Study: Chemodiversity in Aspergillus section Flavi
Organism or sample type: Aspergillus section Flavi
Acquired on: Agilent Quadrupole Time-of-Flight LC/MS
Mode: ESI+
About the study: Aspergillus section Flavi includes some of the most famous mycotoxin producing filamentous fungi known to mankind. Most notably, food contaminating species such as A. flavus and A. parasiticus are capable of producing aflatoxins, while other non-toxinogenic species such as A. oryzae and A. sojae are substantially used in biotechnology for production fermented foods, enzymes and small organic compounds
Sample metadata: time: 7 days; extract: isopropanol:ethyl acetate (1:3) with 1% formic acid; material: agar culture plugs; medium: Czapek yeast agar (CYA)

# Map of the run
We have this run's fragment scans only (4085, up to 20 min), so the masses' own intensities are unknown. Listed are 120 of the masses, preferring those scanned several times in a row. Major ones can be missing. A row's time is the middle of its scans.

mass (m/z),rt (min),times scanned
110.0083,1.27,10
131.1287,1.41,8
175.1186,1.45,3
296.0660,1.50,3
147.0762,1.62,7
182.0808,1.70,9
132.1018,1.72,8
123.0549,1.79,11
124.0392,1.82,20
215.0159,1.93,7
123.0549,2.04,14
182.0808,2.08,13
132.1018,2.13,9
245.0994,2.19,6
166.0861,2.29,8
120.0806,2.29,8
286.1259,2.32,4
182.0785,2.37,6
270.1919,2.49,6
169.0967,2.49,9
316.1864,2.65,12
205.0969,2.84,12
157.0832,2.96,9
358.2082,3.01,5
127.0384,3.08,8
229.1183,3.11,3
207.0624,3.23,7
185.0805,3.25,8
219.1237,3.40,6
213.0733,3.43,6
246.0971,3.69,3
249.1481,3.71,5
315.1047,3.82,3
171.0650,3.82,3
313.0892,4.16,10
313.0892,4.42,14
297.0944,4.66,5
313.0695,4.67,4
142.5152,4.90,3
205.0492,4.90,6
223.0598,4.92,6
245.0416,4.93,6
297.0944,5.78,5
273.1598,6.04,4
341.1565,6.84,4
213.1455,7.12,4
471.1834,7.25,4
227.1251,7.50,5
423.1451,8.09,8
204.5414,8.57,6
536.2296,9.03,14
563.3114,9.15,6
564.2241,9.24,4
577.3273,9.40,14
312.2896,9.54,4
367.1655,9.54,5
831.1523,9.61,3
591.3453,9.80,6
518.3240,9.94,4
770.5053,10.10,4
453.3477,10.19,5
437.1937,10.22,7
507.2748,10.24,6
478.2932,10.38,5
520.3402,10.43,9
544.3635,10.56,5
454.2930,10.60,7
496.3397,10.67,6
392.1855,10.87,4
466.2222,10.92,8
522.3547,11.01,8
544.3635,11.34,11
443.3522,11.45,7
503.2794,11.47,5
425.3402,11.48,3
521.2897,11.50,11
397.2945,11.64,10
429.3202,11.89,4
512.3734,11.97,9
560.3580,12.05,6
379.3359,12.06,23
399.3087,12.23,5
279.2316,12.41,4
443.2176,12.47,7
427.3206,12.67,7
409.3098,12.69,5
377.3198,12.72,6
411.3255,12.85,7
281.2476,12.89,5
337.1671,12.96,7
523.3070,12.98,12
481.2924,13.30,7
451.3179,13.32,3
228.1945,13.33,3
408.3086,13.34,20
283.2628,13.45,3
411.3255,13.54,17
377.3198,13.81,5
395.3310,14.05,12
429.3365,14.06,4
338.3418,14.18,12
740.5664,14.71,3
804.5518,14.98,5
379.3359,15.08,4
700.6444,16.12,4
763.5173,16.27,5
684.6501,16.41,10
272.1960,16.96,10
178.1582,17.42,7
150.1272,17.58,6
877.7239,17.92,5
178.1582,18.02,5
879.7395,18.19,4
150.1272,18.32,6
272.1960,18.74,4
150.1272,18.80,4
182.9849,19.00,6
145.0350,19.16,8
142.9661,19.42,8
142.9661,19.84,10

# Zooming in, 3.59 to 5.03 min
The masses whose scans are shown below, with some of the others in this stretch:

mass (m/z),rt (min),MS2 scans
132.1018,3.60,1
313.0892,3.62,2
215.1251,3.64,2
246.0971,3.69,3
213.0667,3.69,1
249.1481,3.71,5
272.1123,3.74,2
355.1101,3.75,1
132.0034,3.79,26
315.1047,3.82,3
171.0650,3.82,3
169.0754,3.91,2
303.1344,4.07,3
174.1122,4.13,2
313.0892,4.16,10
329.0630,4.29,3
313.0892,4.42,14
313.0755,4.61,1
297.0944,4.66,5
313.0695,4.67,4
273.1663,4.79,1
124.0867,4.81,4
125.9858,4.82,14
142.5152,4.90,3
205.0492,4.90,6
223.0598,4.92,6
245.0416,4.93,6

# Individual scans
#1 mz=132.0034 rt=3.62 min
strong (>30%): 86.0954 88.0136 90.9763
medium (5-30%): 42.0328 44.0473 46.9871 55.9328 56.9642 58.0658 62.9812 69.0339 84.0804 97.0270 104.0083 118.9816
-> Probably not a sample metabolite as such: salt cluster ion, C3H4NO2Na2+. This scan alone may not settle the call. Confidence 0.95.

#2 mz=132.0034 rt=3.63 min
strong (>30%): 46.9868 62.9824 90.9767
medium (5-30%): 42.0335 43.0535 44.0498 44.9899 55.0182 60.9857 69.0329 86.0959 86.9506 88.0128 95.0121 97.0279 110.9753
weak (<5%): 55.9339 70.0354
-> Probably not a sample metabolite as such: salt cluster ion, C3H4NO2Na2+. Confidence 0.97.

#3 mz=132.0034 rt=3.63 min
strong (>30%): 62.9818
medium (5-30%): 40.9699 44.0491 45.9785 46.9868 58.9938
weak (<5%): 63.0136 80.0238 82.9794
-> Likely inorganic or metal-containing ion. Confidence 0.80.

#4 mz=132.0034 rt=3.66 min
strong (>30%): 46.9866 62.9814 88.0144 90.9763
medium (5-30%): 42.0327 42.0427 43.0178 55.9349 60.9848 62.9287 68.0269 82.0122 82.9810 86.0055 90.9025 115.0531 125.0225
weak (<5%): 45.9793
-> Likely inorganic or metal-containing ion. Confidence 0.80.

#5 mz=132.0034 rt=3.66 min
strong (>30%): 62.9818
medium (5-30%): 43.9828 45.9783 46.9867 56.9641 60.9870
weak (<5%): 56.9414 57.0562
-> Likely inorganic or metal-containing ion. Confidence 0.80.

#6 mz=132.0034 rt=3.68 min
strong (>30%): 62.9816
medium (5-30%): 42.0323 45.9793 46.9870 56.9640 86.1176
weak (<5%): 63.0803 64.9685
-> Likely inorganic or metal-containing ion. Confidence 0.80.

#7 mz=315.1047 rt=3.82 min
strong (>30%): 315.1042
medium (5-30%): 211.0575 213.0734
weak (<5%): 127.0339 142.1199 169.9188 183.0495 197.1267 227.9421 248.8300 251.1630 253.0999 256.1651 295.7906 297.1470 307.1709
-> Tentative composition C12H20NaO8+. Confidence 0.89.
Peak formulas, by exact mass:
  183.0495 = C5H11O7+
  211.0575 = C8H12NaO5+
  213.0734 = C8H14NaO5+
  315.1042 = C12H20NaO8+ precursor

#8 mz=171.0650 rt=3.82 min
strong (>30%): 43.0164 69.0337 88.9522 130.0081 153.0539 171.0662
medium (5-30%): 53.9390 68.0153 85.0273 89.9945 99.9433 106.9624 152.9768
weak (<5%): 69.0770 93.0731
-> Ion C8H11O4+, likely [M+H]+ of C8H10O4; structure open.

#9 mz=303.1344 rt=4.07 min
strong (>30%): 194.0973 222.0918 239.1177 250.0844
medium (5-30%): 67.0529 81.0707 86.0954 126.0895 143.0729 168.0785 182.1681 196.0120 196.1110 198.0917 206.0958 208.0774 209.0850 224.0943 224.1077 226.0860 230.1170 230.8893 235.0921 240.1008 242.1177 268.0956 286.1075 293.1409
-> Neutral losses: NH3 to 286.1075, CH2O2 + H2O to 239.1177. No formula scored well. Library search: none.

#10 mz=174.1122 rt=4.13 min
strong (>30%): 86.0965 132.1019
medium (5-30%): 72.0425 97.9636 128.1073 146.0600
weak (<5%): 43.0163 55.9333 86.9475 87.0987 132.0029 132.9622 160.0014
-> Level 2: N-acetyl-l-leucine | C8H15NO3 | [M+H]+ | CC(O)=NC(CC(C)C)C(=O)O The isomer N-Acetyl-D-allo-isoleucine (CCC(C)C(N=C(C)O)C(=O)O) fits about as well. Compound class: Organic acids and derivatives / Carboxylic acids and derivatives.
Peak formulas, by exact mass:
  86.0965 = C5H12N+ (loss of C3H4O3)
  128.1073 = C7H14NO+ (loss of CH2O2)
  132.1019 = C6H14NO2+ (loss of C2H2O)

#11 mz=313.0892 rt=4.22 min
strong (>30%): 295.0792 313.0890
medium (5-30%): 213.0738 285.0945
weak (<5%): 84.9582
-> Ion C12H18NaO8+, likely [M+Na]+ of C12H18O8; structure open. Confidence 0.96.
Peak formulas, by exact mass:
  213.0738 = C8H14NaO5+
  285.0945 = C11H18NaO7+ (loss of CO)
  295.0792 = C12H16NaO7+ (loss of H2O)
  313.0890 = C12H18NaO8+ precursor

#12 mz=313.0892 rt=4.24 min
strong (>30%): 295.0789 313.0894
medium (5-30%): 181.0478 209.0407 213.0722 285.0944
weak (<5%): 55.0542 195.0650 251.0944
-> Ion C12H18NaO8+, likely [M+Na]+ of C12H18O8; structure open. Confidence 0.95.
Peak formulas, by exact mass:
  209.0407 = C8H10NaO5+
  213.0722 = C8H14NaO5+
  285.0944 = C11H18NaO7+ (loss of CO)
  295.0789 = C12H16NaO7+ (loss of H2O)
  313.0894 = C12H18NaO8+ precursor

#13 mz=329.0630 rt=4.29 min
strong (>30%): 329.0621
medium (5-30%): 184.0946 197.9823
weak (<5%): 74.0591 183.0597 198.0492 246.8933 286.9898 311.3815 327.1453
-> Tentative composition C12H18KO8+. Another ion of the same compound would help confirm this.

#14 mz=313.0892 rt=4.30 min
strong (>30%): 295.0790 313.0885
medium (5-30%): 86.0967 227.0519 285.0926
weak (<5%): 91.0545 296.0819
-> Ion C12H18NaO8+, likely [M+Na]+ of C12H18O8; structure open. Confidence 0.95.
Peak formulas, by exact mass:
  91.0545 = C7H7+
  227.0519 = C8H12NaO6+ (loss of C4H6O2)
  295.0790 = C12H16NaO7+ (loss of H2O)
  313.0885 = C12H18NaO8+ precursor

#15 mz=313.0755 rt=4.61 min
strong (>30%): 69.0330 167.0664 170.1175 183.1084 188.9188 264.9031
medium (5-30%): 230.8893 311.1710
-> Fragments with one fitting formula: 69.0330 C4H5O+. No formula scored well. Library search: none.

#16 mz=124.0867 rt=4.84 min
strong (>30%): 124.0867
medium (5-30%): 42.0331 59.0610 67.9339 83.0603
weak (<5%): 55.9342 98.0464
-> Composition C6H10N3+; not identified further. Confidence 1.00.
Peak formulas, by exact mass:
  42.0331 = C2H4N+ (loss of C4H6N2)
  59.0610 = C2H7N2+ (loss of C4H3N)
  83.0603 = C4H7N2+ (loss of C2H3N)
  124.0867 = C6H10N3+ precursor

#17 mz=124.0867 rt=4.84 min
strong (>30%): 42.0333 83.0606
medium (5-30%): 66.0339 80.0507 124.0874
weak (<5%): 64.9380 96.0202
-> Composition C6H10N3+; not identified further. Confidence 0.98.
Peak formulas, by exact mass:
  42.0333 = C2H4N+ (loss of C4H6N2)
  66.0339 = C4H4N+ (loss of C2H6N2)
  83.0606 = C4H7N2+ (loss of C2H3N)
  124.0874 = C6H10N3+ precursor

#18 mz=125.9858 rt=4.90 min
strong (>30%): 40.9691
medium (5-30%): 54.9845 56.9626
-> Likely inorganic or metal-containing ion. Confidence 0.65.

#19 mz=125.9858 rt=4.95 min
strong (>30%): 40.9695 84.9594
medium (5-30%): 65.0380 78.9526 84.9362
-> Likely inorganic or metal-containing ion. This scan alone may not settle the call. Confidence 0.78.

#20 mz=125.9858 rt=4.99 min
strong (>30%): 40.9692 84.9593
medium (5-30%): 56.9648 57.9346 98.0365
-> Likely inorganic or metal-containing ion. Confidence 0.80.

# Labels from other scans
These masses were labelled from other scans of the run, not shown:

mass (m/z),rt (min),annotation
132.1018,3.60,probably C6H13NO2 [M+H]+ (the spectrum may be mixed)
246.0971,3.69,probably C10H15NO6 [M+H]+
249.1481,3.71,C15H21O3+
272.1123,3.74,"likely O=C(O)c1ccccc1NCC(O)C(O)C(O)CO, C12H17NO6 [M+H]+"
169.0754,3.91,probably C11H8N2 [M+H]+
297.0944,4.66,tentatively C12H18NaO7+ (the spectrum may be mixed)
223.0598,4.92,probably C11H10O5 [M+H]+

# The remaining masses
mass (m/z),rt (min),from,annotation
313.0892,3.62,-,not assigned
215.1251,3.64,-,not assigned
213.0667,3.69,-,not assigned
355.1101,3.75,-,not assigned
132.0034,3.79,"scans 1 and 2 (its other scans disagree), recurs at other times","probably a salt cluster ion (perhaps background, or a peak's tail)"
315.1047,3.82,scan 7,tentatively C12H20NaO8+
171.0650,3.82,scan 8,probably C8H10O4 [M+H]+
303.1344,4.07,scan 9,not assigned
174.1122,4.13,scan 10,"putatively N-acetyl-l-leucine or an isomer, C8H15NO3 [M+H]+"
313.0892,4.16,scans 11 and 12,probably C12H18O8 [M+Na]+
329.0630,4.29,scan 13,tentatively C12H18KO8+
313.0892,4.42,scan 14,probably C12H18O8 [M+Na]+
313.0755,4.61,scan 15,not assigned
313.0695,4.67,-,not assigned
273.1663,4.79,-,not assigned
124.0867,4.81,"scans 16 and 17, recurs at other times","C6H10N3+ (perhaps background, or a peak's tail)"
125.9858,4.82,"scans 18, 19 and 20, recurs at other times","probably an inorganic or metal-containing ion (perhaps background, or a peak's tail)"
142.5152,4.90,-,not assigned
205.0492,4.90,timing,probably [M+H-H2O]+ of the molecule that gives 223.0598 (C11H10O5)
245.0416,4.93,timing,probably [M+Na]+ of the molecule that gives 223.0598 (C11H10O5)

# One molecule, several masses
- At 4.92 min, 3 masses probably come from one molecule, C11H10O5: 223.0598 [M+H]+, 245.0416 [M+Na]+ and 205.0492 [M+H-H2O]+.